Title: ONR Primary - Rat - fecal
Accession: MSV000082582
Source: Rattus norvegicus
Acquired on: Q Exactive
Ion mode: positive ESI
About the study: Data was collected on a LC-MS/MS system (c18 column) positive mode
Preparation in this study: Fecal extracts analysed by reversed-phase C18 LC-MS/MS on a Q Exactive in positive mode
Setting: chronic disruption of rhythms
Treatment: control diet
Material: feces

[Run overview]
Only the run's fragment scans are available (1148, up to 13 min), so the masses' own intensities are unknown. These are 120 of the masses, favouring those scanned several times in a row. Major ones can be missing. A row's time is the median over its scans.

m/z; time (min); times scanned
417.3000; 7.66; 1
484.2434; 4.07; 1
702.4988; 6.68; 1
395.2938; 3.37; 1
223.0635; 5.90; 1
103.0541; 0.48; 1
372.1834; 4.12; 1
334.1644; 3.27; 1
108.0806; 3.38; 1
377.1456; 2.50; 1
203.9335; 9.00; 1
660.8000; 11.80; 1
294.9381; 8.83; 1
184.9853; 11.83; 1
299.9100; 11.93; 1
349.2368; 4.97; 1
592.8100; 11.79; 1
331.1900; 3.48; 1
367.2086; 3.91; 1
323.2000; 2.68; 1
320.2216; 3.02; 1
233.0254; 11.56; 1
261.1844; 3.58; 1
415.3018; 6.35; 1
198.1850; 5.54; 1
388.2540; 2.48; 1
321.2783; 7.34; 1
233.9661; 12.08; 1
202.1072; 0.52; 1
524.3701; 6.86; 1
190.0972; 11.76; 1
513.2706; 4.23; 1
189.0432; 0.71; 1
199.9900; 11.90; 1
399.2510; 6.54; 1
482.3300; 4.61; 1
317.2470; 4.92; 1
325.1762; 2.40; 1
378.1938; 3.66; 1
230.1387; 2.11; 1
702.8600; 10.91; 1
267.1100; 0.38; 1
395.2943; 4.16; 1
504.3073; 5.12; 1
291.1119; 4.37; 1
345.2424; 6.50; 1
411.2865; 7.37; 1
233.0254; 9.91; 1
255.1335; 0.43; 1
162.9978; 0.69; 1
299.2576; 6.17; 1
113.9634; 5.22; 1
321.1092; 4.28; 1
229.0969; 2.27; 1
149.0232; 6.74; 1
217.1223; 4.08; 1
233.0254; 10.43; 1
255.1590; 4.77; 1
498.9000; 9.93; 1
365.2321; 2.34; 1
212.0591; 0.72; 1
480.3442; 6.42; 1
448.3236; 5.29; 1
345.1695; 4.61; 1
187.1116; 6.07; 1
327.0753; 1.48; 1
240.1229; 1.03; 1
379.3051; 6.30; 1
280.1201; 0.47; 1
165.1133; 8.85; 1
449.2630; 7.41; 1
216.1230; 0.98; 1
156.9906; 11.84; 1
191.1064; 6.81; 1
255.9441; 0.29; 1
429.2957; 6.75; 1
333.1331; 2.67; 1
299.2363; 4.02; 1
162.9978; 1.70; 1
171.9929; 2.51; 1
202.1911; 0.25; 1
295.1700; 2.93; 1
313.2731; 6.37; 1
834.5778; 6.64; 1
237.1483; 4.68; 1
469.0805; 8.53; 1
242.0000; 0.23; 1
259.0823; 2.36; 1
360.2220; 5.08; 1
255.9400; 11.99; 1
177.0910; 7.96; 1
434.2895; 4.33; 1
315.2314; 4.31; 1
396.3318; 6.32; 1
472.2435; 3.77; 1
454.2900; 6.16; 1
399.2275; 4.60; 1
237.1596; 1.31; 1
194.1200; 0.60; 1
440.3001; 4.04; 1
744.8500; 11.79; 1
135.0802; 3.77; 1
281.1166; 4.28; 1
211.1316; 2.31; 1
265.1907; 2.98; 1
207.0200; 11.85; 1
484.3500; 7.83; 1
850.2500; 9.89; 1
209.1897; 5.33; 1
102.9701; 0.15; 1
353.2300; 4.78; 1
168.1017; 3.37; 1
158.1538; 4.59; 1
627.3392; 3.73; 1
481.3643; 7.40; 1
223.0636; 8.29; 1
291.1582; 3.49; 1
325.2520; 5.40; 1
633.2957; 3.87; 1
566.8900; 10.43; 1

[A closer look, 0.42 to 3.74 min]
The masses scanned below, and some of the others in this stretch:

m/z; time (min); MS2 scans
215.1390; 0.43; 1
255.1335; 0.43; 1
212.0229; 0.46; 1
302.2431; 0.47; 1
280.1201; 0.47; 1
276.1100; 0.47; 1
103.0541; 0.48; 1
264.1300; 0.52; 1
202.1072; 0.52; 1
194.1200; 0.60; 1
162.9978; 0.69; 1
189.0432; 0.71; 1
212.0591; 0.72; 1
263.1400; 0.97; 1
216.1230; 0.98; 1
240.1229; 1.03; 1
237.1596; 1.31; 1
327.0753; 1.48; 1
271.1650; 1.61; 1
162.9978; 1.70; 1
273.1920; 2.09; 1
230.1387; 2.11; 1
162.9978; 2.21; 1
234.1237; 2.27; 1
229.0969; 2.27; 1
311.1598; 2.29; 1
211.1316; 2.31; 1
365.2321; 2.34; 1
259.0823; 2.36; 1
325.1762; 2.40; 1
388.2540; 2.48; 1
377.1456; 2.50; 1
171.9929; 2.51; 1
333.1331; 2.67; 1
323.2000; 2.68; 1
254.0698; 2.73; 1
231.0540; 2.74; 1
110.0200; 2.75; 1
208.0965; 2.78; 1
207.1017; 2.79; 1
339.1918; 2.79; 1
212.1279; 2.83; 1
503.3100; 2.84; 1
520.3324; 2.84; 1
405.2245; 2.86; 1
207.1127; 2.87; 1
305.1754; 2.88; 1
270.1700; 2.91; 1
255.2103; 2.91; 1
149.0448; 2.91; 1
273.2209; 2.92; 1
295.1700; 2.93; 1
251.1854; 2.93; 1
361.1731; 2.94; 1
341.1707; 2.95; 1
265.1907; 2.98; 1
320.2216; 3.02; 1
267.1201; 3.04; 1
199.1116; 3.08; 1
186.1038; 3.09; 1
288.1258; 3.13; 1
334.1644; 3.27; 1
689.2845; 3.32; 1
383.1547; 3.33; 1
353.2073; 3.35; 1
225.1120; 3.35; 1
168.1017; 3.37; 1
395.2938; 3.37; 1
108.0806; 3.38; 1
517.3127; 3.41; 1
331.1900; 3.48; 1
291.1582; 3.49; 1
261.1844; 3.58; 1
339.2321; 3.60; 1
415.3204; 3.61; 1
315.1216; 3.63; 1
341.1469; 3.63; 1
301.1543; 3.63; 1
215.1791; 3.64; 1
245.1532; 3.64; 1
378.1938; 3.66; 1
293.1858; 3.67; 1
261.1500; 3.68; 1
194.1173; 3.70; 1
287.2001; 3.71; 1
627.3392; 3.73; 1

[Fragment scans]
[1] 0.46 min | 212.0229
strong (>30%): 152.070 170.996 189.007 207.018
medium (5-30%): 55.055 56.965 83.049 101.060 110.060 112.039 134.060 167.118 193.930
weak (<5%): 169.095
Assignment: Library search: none. No formula scored well. Low-mass fragments fit 83.049 C5H7O+, 55.055 C4H7+.

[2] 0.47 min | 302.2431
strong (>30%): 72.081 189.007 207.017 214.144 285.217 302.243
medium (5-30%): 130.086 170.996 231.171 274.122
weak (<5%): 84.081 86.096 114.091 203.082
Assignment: Likely formula C15H31N3O3 ([M+H]+, ion C15H32N3O3+). Confidence 0.90.
Possible structures for C15H31N3O3 [M+H]+ (probability): NCCCCNCCCNC(=O)CCCCCCC(=O)O (in silico) 0.17; NCCCNCCCCNC(=O)CCCCCCC(=O)O (in silico) 0.03; other 0.80

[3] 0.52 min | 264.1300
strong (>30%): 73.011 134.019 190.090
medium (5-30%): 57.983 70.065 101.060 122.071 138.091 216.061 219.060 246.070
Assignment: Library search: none. No formula scored well. Low-mass fragments fit 138.091 C8H12NO+, 122.071 C6H8N3+, 101.060 C5H9O2+.

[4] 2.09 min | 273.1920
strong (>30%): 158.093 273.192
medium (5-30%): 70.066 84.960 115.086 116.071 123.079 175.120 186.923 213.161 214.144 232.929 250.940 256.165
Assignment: Best ion formula, uncertain: C12H25N4O3+. The call may need more than this one scan. Confidence 0.62.
Possible structures for C12H24N4O3 [M+H]+ (probability): CCC(C)C(NC(=O)CCCCNC(=N)N)C(=O)O (in silico) 0.06; CC(C)CC(NC(=O)CCCCNC(=N)N)C(=O)O (in silico) 0.04; other 0.90

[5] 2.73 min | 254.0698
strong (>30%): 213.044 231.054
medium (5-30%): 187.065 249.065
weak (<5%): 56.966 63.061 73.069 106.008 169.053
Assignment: Likely metal adduct ion. Confidence 0.73.

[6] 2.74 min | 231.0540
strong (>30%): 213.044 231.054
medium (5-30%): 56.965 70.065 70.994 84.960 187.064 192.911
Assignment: Reads as calcium adduct ion (CaC8H15O5+). A better scan would help confirm this. Confidence 0.80.

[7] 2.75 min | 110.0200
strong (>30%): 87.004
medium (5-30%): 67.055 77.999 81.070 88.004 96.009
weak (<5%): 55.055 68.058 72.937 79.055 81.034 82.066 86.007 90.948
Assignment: Likely inorganic or metal-containing ion. A better scan would help confirm this. Confidence 0.90.

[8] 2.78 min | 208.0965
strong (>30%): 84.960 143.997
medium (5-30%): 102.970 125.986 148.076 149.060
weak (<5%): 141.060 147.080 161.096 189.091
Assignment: Reads as calcium adduct ion (CaC5H18N3O3+). Confidence 0.67.

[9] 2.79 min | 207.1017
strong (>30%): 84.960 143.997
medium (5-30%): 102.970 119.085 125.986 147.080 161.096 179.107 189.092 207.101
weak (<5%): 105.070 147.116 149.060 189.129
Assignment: Reads as calcium adduct ion (CaC6H19N2O3+). Confidence 0.75.

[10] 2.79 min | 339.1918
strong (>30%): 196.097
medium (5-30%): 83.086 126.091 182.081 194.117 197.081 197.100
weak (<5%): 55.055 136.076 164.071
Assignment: Best ion formula, uncertain: C17H27N2O5+. A better scan would help confirm this. Confidence 0.52.

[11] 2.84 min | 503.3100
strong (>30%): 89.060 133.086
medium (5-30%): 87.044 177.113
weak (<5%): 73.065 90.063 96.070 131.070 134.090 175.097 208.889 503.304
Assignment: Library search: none. Ranked ion formulas (unconfirmed): C28H43N2O6+, score 0.27. Low-mass fragments fit 133.086 C6H13O3+, 89.060 C4H9O2+, 87.044 C4H7O2+. Possible markers: 133.086 (polyethylene glycol unit), 89.060 (polyethylene glycol unit).

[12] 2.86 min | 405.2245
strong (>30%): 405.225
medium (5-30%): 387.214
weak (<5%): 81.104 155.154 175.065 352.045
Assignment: Likely formula C21H34O6 ([M+Na]+, ion C21H34NaO6+). Confidence 0.72.
Possible structures for C21H34O6 [M+Na]+ (probability): Stemphyloxin I, CCC(CO)C1C(C)(O)C(=O)C2CC(C)(O)CC(C)C2C1(C)C(=O)C=CO 0.35; Bicycloalternarene B, CC(=CCCC(C)(O)C1CC2=C(CCC(O)C2=O)O1)CCC(O)C(C)(C)O 0.07; Bicycloalternarene A, CC(C)=CCCC(C)(O)C(O)CCC(C)(O)C1CC2=C(CCC(O)C2=O)O1 0.05; other 0.53

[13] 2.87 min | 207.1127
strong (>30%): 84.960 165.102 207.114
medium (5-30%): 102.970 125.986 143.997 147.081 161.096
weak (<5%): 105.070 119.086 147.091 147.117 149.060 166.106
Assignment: Reads as calcium adduct ion (CaC5H19N4O2+). Confidence 0.59.

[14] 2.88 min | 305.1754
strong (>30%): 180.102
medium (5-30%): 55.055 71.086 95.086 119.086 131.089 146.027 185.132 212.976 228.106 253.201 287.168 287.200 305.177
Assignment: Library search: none. No formula scored well. Low-mass fragments fit 119.086 C9H11+, 95.086 C7H11+, 71.086 C5H11+, 55.055 C4H7+.

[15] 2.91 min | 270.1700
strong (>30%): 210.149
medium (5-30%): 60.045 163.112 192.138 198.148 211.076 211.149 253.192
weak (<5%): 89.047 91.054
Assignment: Best ion formula, uncertain: C14H24NO4+. Confidence 0.78.

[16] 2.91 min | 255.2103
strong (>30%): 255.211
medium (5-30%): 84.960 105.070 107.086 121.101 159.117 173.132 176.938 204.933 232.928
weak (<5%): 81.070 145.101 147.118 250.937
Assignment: The ion is C19H27+. Confidence 1.00.
Possible structures for C19H30O2 [M+H-2H2O]+ (probability): CC12C=CCC1C1C(O)CC3CC(O)CCC3(C)C1CC2 0.07; CC12C=CC3C(CCC4CC(O)CCC43C)C1CCC2O 0.05; Cetadiol, CC12CCC3C(CC=C4CC(O)CCC43C)C1CC(O)C2 0.03; other 0.85

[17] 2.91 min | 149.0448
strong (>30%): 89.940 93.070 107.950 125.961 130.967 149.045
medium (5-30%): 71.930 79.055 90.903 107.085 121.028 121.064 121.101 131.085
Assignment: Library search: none. No formula scored well. Low-mass fragments fit 79.055 C6H7+.

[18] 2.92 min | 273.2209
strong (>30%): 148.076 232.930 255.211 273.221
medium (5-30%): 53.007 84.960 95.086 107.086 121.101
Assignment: Likely formula C19H28O ([M+H]+, ion C19H29O+).

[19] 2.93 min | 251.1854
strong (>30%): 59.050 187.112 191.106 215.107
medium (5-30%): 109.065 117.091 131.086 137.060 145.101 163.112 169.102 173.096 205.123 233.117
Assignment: Best ion formula, uncertain: C12H27O5+. A better scan would help confirm this. Some main peaks are unassigned, so the spectrum may be mixed.

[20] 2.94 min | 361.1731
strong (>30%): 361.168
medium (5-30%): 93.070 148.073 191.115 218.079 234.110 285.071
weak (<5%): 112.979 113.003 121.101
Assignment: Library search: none. No formula scored well. Low-mass fragments fit 121.101 C9H13+, 93.070 C7H9+.

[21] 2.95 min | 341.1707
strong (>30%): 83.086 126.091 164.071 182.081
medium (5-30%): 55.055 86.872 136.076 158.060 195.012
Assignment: Best ion formula, uncertain: C16H25N2O6+. A better scan would help confirm this. Confidence 0.86.

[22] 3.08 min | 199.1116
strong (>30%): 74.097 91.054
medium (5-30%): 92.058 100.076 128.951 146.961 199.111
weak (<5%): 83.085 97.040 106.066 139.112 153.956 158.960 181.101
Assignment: Best ion formula, uncertain: C14H15O+.

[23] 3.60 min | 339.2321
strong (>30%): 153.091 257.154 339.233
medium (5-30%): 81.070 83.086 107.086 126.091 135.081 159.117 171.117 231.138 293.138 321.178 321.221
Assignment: Best ion formula, uncertain: C23H31O2+. A better scan would help confirm this. Confidence 0.73.

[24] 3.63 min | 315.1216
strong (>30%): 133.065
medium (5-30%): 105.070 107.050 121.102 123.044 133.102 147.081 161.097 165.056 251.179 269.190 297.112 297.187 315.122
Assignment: Likely formula C18H18O5 ([M+H]+, ion C18H19O5+). A better scan would help confirm this. Confidence 0.78.
Possible structures for C18H18O5 [M+H]+ (probability): 5-Hydroxyenterolactone, O=C1OCC(Cc2cccc(O)c2)C1Cc1cc(O)cc(O)c1 0.15; 6-Hydroxyenterolactone, O=C1OCC(Cc2cccc(O)c2)C1Cc1cc(O)ccc1O 0.05; 4'-Hydroxyenterolactone, O=C1OCC(Cc2ccc(O)c(O)c2)C1Cc1cccc(O)c1 0.05; 2-Hydroxyenterolactone, O=C1OCC(Cc2cccc(O)c2)C1Cc1cccc(O)c1O 0.03; other 0.72

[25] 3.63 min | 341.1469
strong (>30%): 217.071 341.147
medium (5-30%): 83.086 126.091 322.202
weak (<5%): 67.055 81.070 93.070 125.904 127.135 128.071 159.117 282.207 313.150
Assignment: Best ion formula, uncertain: C17H22N2NaO4+. A better scan would help confirm this. Confidence 0.80.

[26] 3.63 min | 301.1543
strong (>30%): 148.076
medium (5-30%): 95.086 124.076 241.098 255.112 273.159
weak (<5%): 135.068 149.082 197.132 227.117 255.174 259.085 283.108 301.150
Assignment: The ion is C17H21N2O3+. A better scan would help confirm this. Confidence 0.93.

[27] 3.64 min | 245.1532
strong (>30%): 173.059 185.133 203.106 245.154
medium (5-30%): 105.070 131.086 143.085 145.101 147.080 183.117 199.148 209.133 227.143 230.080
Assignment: The ion is C16H21O2+. Confidence 0.99.

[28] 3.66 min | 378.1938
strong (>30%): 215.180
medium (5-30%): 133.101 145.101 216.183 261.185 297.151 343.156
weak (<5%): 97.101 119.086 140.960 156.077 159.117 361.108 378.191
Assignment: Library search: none. Ranked ion formulas (unconfirmed): C19H29N3O3P+, score 0.09. Low-mass fragments fit 145.101 C11H13+, 133.101 C10H13+.

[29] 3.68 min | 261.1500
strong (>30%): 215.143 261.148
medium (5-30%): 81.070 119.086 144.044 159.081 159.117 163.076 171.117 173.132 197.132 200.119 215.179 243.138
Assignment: Likely formula C16H20O3 ([M+H]+, ion C16H21O3+). Confidence 0.79.

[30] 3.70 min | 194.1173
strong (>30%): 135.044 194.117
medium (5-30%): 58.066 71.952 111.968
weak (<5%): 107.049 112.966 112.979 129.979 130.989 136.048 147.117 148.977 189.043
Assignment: Likely formula C11H16NO2 ([M]+, ion C11H16NO2+). Confidence 0.80.
Possible structures for C11H16NO2 [M]+ (probability): (4-carboxyphenyl)methyl-trimethylazanium, C[N+](C)(C)Cc1ccc(C(=O)O)cc1 0.48; (3-carboxyphenyl)methyl-trimethylazanium, C[N+](C)(C)Cc1cccc(C(=O)O)c1 0.03; other 0.49

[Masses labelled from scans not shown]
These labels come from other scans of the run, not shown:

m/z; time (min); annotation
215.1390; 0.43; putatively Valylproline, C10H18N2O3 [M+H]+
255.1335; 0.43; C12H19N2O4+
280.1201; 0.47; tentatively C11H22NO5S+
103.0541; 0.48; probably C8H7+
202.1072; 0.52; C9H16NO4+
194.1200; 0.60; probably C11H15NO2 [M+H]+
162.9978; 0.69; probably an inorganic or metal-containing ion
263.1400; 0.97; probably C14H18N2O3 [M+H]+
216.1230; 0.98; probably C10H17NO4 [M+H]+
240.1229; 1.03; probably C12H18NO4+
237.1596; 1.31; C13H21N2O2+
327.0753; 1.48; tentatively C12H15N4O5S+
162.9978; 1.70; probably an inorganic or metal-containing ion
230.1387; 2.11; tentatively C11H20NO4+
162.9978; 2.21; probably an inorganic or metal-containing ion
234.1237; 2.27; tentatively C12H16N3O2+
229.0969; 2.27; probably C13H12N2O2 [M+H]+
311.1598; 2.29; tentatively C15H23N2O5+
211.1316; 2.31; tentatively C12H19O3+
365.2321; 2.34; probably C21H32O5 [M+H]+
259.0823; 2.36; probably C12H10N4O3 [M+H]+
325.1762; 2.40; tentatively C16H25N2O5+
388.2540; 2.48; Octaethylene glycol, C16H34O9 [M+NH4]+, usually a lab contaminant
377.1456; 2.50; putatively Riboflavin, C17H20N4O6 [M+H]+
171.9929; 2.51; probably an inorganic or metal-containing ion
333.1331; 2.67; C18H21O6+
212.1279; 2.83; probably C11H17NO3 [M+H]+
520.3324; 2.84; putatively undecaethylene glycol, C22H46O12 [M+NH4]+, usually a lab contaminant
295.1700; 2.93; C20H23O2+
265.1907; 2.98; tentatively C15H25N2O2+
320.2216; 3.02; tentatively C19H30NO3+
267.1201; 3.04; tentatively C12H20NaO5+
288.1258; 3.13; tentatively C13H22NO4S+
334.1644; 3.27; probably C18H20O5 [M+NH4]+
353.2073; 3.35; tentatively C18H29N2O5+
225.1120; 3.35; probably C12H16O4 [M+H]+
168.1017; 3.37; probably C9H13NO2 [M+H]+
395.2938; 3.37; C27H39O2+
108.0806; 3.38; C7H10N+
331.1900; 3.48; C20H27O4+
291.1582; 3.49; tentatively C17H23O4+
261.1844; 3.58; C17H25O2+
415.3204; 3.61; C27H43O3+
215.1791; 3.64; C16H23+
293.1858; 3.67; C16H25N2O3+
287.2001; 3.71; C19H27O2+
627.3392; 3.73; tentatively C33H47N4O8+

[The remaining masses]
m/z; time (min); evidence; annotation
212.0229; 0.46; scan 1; unlabelled
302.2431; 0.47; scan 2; probably C15H31N3O3 [M+H]+
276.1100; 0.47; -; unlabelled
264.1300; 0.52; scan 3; unlabelled
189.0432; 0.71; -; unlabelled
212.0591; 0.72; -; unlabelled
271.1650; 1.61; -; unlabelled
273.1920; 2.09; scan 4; tentatively C12H25N4O3+
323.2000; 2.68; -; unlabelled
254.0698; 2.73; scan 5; probably a metal adduct ion
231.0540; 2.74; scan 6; probably a calcium adduct ion
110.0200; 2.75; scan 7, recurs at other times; probably an inorganic or metal-containing ion (perhaps background, or a peak's tail)
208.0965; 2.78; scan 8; probably a calcium adduct ion
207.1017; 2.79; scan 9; probably a calcium adduct ion
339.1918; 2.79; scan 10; tentatively C17H27N2O5+
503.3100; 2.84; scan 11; unlabelled
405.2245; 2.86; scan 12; probably C21H34O6 [M+Na]+
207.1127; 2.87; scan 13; probably a calcium adduct ion
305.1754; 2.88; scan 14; unlabelled
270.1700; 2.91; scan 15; tentatively C14H24NO4+
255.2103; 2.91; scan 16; C19H27+
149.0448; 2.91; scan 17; unlabelled
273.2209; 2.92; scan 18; probably C19H28O [M+H]+
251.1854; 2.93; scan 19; tentatively C12H27O5+ (the spectrum may be mixed)
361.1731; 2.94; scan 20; unlabelled
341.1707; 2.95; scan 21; tentatively C16H25N2O6+
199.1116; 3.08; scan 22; tentatively C14H15O+
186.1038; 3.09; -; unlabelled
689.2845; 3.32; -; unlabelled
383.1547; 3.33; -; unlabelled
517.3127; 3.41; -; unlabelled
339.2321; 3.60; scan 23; tentatively C23H31O2+
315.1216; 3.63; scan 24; probably C18H18O5 [M+H]+
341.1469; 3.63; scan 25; tentatively C17H22N2NaO4+
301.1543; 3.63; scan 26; probably C17H21N2O3+
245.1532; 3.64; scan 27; C16H21O2+
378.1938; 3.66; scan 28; unlabelled
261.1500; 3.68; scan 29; probably C16H20O3 [M+H]+
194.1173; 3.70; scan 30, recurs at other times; probably C11H16NO2 [M]+ (perhaps background, or a peak's tail)